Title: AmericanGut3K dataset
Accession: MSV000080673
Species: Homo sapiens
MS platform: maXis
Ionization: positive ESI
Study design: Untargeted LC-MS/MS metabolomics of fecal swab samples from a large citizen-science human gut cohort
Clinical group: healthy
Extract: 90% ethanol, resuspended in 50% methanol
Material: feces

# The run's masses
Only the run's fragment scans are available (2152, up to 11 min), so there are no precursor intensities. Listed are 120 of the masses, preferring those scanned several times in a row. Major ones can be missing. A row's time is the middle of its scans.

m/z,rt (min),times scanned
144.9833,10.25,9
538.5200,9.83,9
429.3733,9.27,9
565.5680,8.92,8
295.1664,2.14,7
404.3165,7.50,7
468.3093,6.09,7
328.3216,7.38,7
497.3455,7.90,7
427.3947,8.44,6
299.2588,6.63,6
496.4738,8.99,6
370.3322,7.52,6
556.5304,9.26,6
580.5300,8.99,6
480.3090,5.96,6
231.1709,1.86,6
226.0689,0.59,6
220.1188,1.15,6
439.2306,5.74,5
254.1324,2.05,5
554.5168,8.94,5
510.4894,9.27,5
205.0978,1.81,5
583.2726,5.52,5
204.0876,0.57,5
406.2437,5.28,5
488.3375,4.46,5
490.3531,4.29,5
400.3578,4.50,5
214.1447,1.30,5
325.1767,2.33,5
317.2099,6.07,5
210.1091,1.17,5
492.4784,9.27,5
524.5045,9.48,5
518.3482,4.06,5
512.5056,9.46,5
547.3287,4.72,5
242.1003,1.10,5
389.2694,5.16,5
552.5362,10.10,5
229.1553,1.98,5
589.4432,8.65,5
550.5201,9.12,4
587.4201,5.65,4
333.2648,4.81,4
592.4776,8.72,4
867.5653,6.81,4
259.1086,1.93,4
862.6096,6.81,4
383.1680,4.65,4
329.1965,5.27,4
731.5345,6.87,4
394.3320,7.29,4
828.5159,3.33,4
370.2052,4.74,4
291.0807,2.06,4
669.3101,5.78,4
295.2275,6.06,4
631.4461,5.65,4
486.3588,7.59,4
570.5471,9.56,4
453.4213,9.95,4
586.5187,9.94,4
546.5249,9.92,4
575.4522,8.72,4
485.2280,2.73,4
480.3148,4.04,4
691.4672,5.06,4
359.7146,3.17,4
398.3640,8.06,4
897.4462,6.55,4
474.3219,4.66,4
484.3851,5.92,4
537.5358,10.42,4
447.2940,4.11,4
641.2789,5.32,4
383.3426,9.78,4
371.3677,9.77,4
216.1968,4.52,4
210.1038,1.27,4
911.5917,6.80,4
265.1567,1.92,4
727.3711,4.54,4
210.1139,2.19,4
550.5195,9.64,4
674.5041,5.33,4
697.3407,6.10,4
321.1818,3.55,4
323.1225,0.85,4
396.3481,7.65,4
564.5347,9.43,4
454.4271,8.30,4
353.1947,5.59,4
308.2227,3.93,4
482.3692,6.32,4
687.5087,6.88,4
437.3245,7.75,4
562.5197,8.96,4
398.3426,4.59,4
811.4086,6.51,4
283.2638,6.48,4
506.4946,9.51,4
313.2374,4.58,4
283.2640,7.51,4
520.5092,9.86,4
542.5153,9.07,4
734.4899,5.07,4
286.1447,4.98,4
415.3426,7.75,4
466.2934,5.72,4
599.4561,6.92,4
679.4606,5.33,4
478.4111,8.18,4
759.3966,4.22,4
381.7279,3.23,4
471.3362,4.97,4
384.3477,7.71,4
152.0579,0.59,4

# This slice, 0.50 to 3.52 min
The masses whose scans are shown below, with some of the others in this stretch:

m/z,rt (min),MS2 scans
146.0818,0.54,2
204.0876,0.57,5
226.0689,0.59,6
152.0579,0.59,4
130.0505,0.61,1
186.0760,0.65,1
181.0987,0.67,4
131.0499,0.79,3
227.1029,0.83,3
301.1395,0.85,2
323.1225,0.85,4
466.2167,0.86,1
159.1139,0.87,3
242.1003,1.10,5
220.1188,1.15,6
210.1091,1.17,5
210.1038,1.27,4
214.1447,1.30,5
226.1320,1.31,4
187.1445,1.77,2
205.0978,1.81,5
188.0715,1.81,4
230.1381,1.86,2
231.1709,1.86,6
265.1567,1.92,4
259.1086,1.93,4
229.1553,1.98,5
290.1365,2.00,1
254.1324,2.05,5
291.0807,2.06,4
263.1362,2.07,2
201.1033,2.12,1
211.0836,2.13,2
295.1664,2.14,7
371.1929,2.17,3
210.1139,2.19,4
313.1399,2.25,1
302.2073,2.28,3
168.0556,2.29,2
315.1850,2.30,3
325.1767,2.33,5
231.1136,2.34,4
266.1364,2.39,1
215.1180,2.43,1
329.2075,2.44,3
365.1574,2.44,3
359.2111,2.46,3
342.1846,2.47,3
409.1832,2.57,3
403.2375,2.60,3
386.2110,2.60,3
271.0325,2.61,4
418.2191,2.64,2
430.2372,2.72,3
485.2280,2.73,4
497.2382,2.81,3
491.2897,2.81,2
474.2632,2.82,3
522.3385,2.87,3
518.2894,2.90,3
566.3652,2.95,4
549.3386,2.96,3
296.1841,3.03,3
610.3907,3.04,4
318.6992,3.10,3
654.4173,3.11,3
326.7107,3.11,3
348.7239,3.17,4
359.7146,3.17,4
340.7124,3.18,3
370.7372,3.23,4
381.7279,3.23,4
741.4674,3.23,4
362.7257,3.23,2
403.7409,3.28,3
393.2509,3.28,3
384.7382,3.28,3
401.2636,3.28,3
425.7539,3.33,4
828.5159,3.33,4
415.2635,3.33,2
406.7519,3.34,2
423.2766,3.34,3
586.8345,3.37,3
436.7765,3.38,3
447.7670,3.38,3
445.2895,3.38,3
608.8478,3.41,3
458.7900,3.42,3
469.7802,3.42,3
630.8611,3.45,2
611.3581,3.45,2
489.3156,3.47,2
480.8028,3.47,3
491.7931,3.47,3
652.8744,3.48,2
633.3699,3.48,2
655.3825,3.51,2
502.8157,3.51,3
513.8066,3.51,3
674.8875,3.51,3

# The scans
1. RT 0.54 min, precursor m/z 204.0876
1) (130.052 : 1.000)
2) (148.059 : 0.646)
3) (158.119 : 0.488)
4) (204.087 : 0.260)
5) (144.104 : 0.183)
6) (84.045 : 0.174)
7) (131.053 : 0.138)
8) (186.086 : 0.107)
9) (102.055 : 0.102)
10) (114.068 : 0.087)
Composition C8H14NO5+; not identified further. This scan alone may not settle the call. Some main peaks are unassigned, so the spectrum may be mixed.

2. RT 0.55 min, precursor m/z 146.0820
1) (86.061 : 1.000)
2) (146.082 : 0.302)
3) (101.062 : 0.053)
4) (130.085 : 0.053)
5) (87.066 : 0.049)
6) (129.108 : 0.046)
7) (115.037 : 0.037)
Tentative composition C6H12NO3+. This scan alone may not settle the call. Confidence 0.78.
Fragment ions:
  86.061 C4H8NO+ (loss of C2H4O2)
  146.082 C6H12NO3+ (precursor)

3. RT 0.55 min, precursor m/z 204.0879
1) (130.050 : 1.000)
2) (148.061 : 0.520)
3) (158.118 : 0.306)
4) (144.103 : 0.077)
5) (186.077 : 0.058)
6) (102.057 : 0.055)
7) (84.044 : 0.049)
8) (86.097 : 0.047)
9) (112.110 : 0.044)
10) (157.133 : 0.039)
Tentatively 2-(propanoylamino)pentanedioic acid, CCC(=O)NC(CCC(=O)O)C(=O)O (C8H13NO5, [M+H]+). Confidence 0.53. Class: Carboxylic acids and derivatives. This scan alone may not settle the call.
Fragment ions:
  84.044 C4H6NO+
  86.097 C5H12N+
  130.050 C5H8NO3+ (loss of C3H6O2)
  148.061 C5H10NO4+ (loss of C3H4O)
  186.077 C8H12NO4+ (loss of H2O)
Possible structures for C8H13NO5 [M+H]+ (probability):
  2-(propanoylamino)pentanedioic acid, CCC(=O)NC(CCC(=O)O)C(=O)O 0.53
  2-amino-3-(2-oxobutanoyloxy)butanoic acid, CCC(=O)C(=O)OC(C)C(N)C(=O)O 0.04
  not listed 0.43

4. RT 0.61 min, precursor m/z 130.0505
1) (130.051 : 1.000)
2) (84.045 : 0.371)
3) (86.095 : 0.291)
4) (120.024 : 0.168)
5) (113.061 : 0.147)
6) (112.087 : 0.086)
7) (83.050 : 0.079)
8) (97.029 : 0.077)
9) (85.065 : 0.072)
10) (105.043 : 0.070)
Tentative composition C5H8NO3+. Possibly formed in the source.

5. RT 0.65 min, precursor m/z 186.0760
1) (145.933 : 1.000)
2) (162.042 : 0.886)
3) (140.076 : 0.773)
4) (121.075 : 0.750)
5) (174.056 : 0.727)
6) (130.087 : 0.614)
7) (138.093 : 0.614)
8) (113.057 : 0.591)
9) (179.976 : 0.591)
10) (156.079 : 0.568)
Tentative composition C8H12NO4+. This ion alone may not settle the call. Some main peaks are unassigned, so the spectrum may be mixed.

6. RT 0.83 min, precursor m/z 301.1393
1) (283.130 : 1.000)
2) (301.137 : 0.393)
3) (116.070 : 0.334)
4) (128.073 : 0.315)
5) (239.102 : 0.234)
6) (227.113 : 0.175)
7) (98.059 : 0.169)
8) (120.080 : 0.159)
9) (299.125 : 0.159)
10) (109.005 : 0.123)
Tentatively Actinobolin, CC(N)C(=O)NC1C(C)OC(=O)C2=C(O)CC(O)C(O)C21 or a related isomer (C13H20N2O6, [M+H]+).

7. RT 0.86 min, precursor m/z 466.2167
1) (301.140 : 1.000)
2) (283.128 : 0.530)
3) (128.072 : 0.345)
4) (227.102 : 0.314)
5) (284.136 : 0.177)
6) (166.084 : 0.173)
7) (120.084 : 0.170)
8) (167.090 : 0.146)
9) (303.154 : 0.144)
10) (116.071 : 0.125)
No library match. Formula: undetermined. Low-mass fragments fit 128.072 C6H10NO2+, 116.071 C5H10NO2+.

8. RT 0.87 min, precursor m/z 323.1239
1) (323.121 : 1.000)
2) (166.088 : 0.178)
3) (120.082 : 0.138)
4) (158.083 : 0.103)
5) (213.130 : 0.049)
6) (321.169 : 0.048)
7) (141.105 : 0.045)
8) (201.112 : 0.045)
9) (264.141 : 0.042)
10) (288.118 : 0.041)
Elutes with scan 6, and together they fit one molecule, C13H20N2O6, as [M+H]+ there and [M+Na]+ here. From this scan alone: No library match. Formula: undetermined. Low-mass fragments fit 120.082 C8H10N+.

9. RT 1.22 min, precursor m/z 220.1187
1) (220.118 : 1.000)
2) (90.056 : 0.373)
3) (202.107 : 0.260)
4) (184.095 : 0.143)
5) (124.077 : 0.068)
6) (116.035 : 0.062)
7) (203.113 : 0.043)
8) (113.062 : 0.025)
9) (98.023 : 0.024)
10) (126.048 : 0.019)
[M+H]+ of C9H17NO5, probably pantothenic acid, CC(C)(CO)C(O)C(=O)NCCC(=O)O. Confidence 0.87. Class: Organooxygen compounds. This scan alone may not settle the call.
Fragment ions:
  90.056 C3H8NO2+
  98.023 C4H4NO2+
  116.035 C4H6NO3+ (piece *C(=O)NCCC(=O)O)
  124.077 C7H10NO+
  202.107 C9H16NO4+ (loss of H2O)
  220.118 C9H18NO5+ (precursor)
Possible structures for C9H17NO5 [M+H]+ (probability):
  pantothenic acid, CC(C)(CO)C(O)C(=O)NCCC(=O)O 0.87
  not listed 0.13

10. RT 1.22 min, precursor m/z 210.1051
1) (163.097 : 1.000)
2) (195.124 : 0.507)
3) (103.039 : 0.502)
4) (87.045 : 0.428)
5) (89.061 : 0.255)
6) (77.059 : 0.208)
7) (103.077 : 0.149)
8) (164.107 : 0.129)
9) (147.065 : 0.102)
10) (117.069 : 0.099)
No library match. Formula: undetermined.

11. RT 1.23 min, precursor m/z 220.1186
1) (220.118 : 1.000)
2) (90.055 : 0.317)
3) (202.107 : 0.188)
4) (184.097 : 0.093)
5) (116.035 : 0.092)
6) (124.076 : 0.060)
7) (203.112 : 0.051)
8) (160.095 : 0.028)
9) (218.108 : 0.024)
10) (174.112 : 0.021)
[M+H]+ of C9H17NO5, probably pantothenic acid, CC(C)(CO)C(O)C(=O)NCCC(=O)O. Confidence 0.81.
Fragment ions:
  90.055 C3H8NO2+
  116.035 C4H6NO3+ (piece *C(=O)NCCC(=O)O)
  124.076 C7H10NO+
  184.097 C9H14NO3+ (loss of 2 H2O)
  202.107 C9H16NO4+ (loss of H2O)
  220.118 C9H18NO5+ (precursor)
Possible structures for C9H17NO5 [M+H]+ (probability):
  pantothenic acid, CC(C)(CO)C(O)C(=O)NCCC(=O)O 0.81
  not listed 0.19

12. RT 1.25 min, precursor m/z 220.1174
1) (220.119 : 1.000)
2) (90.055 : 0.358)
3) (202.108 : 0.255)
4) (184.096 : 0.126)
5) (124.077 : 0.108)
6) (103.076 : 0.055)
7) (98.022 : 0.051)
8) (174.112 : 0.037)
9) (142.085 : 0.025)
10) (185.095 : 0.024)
[M+H]+ of C9H17NO5, probably pantothenic acid, CC(C)(CO)C(O)C(=O)NCCC(=O)O. Confidence 0.81.
Fragment ions:
  90.055 C3H8NO2+
  103.076 C5H11O2+ (piece *C(O)C(C)(C)CO)
  124.077 C7H10NO+
  174.112 C8H16NO3+ (loss of CH2O2)
  202.108 C9H16NO4+ (loss of H2O)
  220.119 C9H18NO5+ (precursor)
Possible structures for C9H17NO5 [M+H]+ (probability):
  pantothenic acid, CC(C)(CO)C(O)C(=O)NCCC(=O)O 0.81
  not listed 0.19

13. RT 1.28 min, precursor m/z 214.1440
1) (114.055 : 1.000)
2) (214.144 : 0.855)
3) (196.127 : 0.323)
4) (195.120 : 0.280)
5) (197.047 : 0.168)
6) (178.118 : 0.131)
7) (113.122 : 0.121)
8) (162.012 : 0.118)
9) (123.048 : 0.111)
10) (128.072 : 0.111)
Ion C11H20NO3+, likely [M+H]+ of C11H19NO3; structure open.

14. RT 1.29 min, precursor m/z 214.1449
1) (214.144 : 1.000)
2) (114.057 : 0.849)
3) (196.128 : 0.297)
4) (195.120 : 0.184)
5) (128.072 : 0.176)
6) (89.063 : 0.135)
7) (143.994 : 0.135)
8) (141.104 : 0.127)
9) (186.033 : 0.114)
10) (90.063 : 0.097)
Tentative composition C11H20NO3+. This scan alone may not settle the call. Some main peaks are unassigned, so the spectrum may be mixed.

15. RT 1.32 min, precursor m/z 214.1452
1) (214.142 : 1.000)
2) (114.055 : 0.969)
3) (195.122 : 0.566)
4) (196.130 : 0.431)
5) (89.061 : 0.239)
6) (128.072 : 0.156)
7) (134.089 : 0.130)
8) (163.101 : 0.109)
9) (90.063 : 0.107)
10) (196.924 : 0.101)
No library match. Formula: undetermined. Low-mass fragments fit 128.072 C6H10NO2+, 114.055 C5H8NO2+, 89.061 C4H9O2+.

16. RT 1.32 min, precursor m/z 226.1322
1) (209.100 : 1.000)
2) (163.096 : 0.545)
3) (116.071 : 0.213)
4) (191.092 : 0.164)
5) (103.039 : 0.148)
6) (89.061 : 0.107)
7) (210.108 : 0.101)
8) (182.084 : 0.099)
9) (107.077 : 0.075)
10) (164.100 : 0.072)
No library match. Formula: undetermined.

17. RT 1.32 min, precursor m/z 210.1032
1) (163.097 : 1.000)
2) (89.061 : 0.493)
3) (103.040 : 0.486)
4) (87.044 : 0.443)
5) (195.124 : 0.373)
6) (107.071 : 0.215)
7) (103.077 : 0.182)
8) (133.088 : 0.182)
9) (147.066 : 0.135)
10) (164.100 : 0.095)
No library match. Formula: undetermined. Low-mass fragments fit 89.061 C4H9O2+.

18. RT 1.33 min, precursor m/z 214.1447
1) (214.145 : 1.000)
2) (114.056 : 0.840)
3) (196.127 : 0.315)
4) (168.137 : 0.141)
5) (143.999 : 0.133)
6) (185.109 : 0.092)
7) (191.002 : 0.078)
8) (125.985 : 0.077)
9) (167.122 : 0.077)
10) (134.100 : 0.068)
Ion C11H20NO3+, likely [M+H]+ of C11H19NO3; structure open. This scan alone may not settle the call. Confidence 0.73.
Fragment ions:
  114.056 C5H8NO2+
  214.145 C11H20NO3+ (precursor)

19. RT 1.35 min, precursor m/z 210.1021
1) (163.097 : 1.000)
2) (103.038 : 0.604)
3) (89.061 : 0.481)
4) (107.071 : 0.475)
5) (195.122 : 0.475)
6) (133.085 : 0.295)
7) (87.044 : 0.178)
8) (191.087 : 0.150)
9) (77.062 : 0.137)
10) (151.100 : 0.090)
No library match. Formula: undetermined. Low-mass fragments fit 87.044 C4H7O2+.

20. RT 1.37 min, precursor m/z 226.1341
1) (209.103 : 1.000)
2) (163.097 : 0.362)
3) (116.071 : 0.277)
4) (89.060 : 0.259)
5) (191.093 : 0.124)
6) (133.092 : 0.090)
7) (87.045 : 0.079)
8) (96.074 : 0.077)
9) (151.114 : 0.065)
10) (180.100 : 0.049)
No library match. Formula: undetermined. Low-mass fragments fit 89.060 C4H9O2+.

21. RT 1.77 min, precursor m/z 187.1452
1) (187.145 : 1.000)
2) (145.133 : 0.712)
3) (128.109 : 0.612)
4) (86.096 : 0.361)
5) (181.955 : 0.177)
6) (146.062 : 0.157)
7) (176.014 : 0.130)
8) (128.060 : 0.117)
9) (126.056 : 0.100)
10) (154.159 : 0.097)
Tentative composition C9H19N2O2+. This scan alone may not settle the call.

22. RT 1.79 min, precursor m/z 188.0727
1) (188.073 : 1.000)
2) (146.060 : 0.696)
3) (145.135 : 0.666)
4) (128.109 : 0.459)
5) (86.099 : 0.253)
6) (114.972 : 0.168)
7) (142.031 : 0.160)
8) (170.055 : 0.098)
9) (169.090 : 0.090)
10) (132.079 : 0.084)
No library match. Formula: undetermined. Neutral losses: C2H6O to 142.031.

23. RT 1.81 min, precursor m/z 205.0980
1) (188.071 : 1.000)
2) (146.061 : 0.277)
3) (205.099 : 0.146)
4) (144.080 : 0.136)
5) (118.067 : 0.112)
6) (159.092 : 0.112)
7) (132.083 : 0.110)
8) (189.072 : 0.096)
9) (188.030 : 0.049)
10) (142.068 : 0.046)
[M+H]+ of C11H12N2O2, probably Tryptophan, NC(Cc1c[nH]c2ccccc12)C(=O)O. Confidence 0.87. Class: Indoles and derivatives. This scan alone may not settle the call.
Fragment ions:
  144.080 C10H10N+ (loss of CH3NO2)
  146.061 C9H8NO+ (loss of C2H5NO)
  159.092 C10H11N2+ tryptophan immonium
  188.071 C11H10NO2+ (loss of NH3)
  205.099 C11H13N2O2+ (precursor)
Possible structures for C11H12N2O2 [M+H]+ (probability):
  Tryptophan, NC(Cc1c[nH]c2ccccc12)C(=O)O 0.87
  not listed 0.13

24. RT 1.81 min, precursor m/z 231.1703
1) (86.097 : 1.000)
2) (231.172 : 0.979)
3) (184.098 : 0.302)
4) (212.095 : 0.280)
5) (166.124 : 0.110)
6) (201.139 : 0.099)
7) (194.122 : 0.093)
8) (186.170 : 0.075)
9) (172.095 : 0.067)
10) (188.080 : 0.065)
Ion C11H23N2O3+, likely [M+H]+ of C11H22N2O3; structure open. Confidence 0.92. Class: Carboxylic acids and derivatives. This scan alone may not settle the call.
Fragment ions:
  86.097 C5H12N+
  166.124 C10H16NO+
  231.172 C11H23N2O3+ (precursor)

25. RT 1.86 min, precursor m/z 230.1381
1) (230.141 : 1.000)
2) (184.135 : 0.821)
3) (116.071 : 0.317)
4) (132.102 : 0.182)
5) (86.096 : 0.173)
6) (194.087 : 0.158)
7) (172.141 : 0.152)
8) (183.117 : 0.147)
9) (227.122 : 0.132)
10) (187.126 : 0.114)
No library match. Formula: undetermined. Low-mass fragments fit 116.071 C5H10NO2+, 86.096 C5H12N+.

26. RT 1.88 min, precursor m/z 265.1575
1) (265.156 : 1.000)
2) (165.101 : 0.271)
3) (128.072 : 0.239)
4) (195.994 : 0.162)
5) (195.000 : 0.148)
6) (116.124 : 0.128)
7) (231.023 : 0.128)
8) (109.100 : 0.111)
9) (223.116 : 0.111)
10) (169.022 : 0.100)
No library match. Formula: undetermined. Low-mass fragments fit 128.072 C6H10NO2+.

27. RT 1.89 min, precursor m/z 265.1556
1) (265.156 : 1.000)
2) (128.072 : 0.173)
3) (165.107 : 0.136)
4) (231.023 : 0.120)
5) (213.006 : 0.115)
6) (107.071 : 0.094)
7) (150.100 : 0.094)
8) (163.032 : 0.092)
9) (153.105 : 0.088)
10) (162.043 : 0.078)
Tentative composition C14H21N2O3+. This scan alone may not settle the call.

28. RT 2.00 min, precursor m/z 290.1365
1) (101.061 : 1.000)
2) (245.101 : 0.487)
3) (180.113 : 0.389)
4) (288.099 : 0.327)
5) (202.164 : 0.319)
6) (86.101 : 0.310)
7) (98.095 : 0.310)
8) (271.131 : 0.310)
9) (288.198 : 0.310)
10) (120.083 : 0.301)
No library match. Formula: undetermined.

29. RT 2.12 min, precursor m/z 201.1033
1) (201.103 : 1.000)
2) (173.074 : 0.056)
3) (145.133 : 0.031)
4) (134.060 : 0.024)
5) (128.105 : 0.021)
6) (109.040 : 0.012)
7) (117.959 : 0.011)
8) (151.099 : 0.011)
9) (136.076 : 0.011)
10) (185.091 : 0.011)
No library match. Formula: undetermined. Low-mass fragments fit 109.040 C5H5N2O+.

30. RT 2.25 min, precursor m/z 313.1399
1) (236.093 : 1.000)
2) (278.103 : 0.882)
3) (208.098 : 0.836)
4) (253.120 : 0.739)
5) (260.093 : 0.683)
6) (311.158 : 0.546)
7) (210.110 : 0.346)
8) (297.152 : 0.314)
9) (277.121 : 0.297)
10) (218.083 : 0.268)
Composition C14H21N2O6+; not identified further. Confidence 0.92.
Fragment ions:
  208.098 C11H14NO3+
  218.083 C12H12NO3+
  236.093 C12H14NO4+ (loss of C2H7NO2)
  253.120 C12H17N2O4+ (loss of C2H4O2)
  260.093 C14H14NO4+ (loss of 2 H2O + NH3)
  278.103 C14H16NO5+ (loss of H2O + NH3)

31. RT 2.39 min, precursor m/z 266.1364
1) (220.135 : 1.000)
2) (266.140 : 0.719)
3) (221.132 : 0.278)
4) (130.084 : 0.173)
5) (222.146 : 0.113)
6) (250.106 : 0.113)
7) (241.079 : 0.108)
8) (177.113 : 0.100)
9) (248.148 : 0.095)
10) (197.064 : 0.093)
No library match. Formula: undetermined. Neutral losses: CO2 to 222.146.

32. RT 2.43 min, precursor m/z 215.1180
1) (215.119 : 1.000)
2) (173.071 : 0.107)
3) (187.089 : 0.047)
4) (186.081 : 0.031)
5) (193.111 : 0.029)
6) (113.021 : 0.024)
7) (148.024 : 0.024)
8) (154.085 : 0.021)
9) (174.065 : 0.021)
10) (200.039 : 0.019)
Tentative composition C13H15N2O+.

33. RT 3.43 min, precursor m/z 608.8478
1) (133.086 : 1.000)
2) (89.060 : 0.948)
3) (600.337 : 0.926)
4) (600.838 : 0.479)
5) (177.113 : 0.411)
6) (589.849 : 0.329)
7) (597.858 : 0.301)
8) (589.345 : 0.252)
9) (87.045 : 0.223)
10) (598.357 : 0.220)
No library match. Formula: undetermined. Low-mass fragments fit 133.086 C6H13O3+, 89.060 C4H9O2+, 87.045 C4H7O2+.

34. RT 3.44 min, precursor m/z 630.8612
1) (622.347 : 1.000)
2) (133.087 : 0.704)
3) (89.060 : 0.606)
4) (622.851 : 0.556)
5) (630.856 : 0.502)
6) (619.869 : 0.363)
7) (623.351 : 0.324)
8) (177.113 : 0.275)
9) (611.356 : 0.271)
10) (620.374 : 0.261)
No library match. Formula: undetermined. Low-mass fragments fit 133.087 C6H13O3+, 89.060 C4H9O2+.

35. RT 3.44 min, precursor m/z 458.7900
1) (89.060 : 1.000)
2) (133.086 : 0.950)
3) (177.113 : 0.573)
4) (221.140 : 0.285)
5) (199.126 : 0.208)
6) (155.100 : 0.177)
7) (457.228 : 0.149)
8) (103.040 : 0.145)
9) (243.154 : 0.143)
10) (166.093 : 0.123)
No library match. Formula: undetermined. Low-mass fragments fit 103.040 C4H7O3+, 89.060 C4H9O2+.

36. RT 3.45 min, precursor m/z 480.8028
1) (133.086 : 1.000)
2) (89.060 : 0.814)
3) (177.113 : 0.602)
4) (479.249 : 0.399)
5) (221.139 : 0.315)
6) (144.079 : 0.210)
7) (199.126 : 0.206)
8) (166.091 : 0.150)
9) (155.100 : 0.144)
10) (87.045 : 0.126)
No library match. Formula: undetermined. Low-mass fragments fit 133.086 C6H13O3+, 89.060 C4H9O2+, 87.045 C4H7O2+.

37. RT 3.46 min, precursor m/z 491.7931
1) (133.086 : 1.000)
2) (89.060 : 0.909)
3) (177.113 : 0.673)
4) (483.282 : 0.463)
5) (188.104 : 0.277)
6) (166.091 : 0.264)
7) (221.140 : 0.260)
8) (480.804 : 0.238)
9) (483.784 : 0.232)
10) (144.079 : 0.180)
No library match. Formula: undetermined. Low-mass fragments fit 133.086 C6H13O3+, 89.060 C4H9O2+.

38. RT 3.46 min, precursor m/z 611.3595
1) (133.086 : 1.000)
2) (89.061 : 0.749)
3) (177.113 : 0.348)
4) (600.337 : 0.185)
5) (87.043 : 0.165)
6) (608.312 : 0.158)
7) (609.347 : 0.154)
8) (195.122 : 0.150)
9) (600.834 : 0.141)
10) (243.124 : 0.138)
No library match. Formula: undetermined. Low-mass fragments fit 133.086 C6H13O3+, 89.061 C4H9O2+.

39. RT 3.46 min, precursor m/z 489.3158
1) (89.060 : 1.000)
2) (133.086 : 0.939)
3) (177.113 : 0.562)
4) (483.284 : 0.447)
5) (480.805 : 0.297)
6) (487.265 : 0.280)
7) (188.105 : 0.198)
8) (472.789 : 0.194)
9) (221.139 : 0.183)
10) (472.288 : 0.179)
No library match. Formula: undetermined. Low-mass fragments fit 133.086 C6H13O3+, 89.060 C4H9O2+.

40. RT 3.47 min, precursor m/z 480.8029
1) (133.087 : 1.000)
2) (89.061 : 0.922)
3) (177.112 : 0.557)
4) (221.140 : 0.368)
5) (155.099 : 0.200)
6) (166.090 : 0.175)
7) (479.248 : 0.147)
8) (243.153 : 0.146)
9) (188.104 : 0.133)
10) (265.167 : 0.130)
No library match. Formula: undetermined. Low-mass fragments fit 133.087 C6H13O3+, 89.061 C4H9O2+.

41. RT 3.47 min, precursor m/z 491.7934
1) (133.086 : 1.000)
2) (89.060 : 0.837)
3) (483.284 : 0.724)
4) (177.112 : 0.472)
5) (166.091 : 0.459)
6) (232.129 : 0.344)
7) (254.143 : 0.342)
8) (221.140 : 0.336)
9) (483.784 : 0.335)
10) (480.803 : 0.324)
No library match. Formula: undetermined. Low-mass fragments fit 89.060 C4H9O2+.

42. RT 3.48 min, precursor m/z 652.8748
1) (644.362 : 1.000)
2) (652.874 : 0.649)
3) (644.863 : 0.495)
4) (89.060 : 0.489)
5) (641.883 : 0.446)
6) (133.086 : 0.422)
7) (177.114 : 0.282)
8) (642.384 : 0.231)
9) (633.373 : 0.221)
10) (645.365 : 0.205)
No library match. Formula: undetermined. Low-mass fragments fit 133.086 C6H13O3+, 89.060 C4H9O2+.

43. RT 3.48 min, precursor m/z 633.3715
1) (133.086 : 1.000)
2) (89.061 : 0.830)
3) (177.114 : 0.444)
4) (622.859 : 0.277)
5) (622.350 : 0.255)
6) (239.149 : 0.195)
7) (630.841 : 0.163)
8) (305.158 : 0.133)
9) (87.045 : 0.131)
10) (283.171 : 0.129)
Tentatively COC(=O)CCOCCOCCOCCOCCOCCOCCOCCOCCOCCOCCOCCOCCO (C28H56O15, [M+H]+). This scan alone may not settle the call. Confidence 0.62.
Fragment ions:
  87.045 C4H7O2+
  89.061 C4H9O2+
  133.086 C6H13O3+
  177.114 C8H17O4+
  239.149 C10H23O6+
  283.171 C19H23O2+
Possible structures for C28H56O15 [M+H]+ (probability):
  COC(=O)CCOCCOCCOCCOCCOCCOCCOCCOCCOCCOCCOCCOCCO 0.62
  not listed 0.38

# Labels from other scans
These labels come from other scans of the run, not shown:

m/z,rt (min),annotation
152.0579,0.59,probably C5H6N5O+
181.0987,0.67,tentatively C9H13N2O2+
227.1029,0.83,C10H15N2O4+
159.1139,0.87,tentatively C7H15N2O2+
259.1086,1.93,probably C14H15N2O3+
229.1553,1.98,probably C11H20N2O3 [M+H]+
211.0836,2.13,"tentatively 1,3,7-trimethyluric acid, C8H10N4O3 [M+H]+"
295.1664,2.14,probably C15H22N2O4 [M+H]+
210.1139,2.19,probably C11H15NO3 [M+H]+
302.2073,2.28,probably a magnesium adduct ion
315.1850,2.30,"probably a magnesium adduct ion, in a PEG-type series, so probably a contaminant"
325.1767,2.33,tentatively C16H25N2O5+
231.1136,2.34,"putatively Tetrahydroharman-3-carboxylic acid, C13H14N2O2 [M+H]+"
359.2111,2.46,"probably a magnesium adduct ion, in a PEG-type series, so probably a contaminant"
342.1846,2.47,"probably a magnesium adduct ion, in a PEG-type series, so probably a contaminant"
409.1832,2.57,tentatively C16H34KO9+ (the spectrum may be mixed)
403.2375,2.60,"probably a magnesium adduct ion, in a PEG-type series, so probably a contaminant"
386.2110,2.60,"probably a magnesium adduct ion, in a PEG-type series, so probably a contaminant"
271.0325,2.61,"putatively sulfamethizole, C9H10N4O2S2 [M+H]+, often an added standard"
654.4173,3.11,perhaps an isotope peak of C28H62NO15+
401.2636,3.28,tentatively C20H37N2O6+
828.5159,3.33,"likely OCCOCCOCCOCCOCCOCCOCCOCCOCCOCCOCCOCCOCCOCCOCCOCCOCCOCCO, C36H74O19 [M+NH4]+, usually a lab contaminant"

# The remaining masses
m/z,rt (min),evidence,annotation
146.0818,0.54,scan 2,tentatively C6H12NO3+
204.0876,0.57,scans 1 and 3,"tentatively 2-(propanoylamino)pentanedioic acid, C8H13NO5 [M+H]+"
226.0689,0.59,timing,probably [M+Na]+ of the molecule that gives 204.0876 (tentatively 2-(propanoylamino)pentanedioic acid)
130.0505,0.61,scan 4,tentatively C5H8NO3+
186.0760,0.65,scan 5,tentatively C8H12NO4+ (the spectrum may be mixed)
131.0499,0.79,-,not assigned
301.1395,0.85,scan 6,"tentatively Actinobolin or an isomer, C13H20N2O6 [M+H]+"
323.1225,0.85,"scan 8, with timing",probably [M+Na]+ of the molecule that gives 301.1395 (tentatively Actinobolin or an isomer)
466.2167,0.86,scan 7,not assigned
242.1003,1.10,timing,probably [M+Na]+ of the molecule that gives 220.1188 (likely pantothenic acid)
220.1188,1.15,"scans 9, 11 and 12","likely pantothenic acid, C9H17NO5 [M+H]+"
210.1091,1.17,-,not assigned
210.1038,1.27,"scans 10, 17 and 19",not assigned
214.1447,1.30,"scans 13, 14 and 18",probably C11H19NO3 [M+H]+
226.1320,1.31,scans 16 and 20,not assigned
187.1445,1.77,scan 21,tentatively C9H19N2O2+
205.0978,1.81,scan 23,"likely Tryptophan, C11H12N2O2 [M+H]+"
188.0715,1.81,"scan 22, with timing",probably [M+H-NH3]+ of the molecule that gives 205.0978 (likely Tryptophan)
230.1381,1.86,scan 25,not assigned
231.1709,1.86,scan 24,probably C11H22N2O3 [M+H]+
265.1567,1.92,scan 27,tentatively C14H21N2O3+
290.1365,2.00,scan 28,not assigned
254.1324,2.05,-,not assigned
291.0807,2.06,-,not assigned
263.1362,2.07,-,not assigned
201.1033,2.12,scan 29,not assigned
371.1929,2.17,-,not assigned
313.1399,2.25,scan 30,C14H21N2O6+
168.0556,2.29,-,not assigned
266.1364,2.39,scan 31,not assigned
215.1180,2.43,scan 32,tentatively C13H15N2O+
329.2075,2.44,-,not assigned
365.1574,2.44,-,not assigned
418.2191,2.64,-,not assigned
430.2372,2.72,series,"probably a PEG-type polymer or detergent, one of a series with steps of C2H4O"
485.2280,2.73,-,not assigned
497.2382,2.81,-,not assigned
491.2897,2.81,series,"probably a PEG-type polymer or detergent, one of a series with steps of C2H4O"
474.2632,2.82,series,"probably a PEG-type polymer or detergent, one of a series with steps of C2H4O"
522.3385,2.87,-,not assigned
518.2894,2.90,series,"probably a PEG-type polymer or detergent, one of a series with steps of C2H4O"
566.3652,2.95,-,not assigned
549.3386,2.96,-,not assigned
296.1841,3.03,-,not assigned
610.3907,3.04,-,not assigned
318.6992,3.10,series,"probably a PEG-type polymer or detergent, one of a series with steps of C2H4O"
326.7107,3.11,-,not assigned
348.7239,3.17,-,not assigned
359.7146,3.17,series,"probably a PEG-type polymer or detergent, one of a series with steps of C2H4O"
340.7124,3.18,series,"probably a PEG-type polymer or detergent, one of a series with steps of C2H4O"
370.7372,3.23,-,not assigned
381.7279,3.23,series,"probably a PEG-type polymer or detergent, one of a series with steps of C2H4O"
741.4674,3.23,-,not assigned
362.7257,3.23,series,"probably a PEG-type polymer or detergent, one of a series with steps of C2H4O"
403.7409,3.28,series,"probably a PEG-type polymer or detergent, one of a series with steps of C2H4O"
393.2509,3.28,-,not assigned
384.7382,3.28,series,"probably a PEG-type polymer or detergent, one of a series with steps of C2H4O"
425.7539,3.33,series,"probably a PEG-type polymer or detergent, one of a series with steps of C2H4O"
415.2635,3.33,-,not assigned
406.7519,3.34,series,"probably a PEG-type polymer or detergent, one of a series with steps of C2H4O"
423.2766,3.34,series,"probably a PEG-type polymer or detergent, one of a series with steps of C2H4O"
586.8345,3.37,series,"probably a PEG-type polymer or detergent, one of a series with steps of C2H4O"
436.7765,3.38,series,"probably a PEG-type polymer or detergent, one of a series with steps of C2H4O"
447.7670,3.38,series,"probably a PEG-type polymer or detergent, one of a series with steps of C2H4O"
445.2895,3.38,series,"probably a PEG-type polymer or detergent, one of a series with steps of C2H4O"
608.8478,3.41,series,"probably a PEG-type polymer or detergent, one of a series with steps of C2H4O"
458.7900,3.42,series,"probably a PEG-type polymer or detergent, one of a series with steps of C2H4O"
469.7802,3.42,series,"probably a PEG-type polymer or detergent, one of a series with steps of C2H4O"
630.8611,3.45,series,"probably a PEG-type polymer or detergent, one of a series with steps of C2H4O"
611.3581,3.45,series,"probably a PEG-type polymer or detergent, one of a series with steps of C2H4O"
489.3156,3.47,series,"probably a PEG-type polymer or detergent, one of a series with steps of C2H4O"
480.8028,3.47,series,"probably a PEG-type polymer or detergent, one of a series with steps of C2H4O"
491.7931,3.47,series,"probably a PEG-type polymer or detergent, one of a series with steps of C2H4O"
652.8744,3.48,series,"probably a PEG-type polymer or detergent, one of a series with steps of C2H4O"
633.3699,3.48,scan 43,"tentatively COC(=O)CCOCCOCCOCCOCCOCCOCCOCCOCCOCCOCCOCCOCCO, C28H56O15 [M+H]+, usually a lab contaminant"
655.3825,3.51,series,"probably a PEG-type polymer or detergent, one of a series with steps of C2H4O"
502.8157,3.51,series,"probably a PEG-type polymer or detergent, one of a series with steps of C2H4O"
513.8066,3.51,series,"probably a PEG-type polymer or detergent, one of a series with steps of C2H4O"
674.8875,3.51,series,"probably a PEG-type polymer or detergent, one of a series with steps of C2H4O"

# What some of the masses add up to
- At 0.57 min, 2 masses probably come from one molecule, tentatively 2-(propanoylamino)pentanedioic acid (C8H13NO5): 204.0876 [M+H]+ and 226.0689 [M+Na]+.
- At 0.85 min, 2 masses probably come from one molecule, tentatively Actinobolin or an isomer (C13H20N2O6): 301.1395 [M+H]+ and 323.1225 [M+Na]+.
- At 1.15 min, 2 masses probably come from one molecule, likely pantothenic acid (C9H17NO5): 220.1188 [M+H]+ and 242.1003 [M+Na]+.
- At 1.81 min, 2 masses probably come from one molecule, likely Tryptophan (C11H12N2O2): 205.0978 [M+H]+ and 188.0715 [M+H-NH3]+.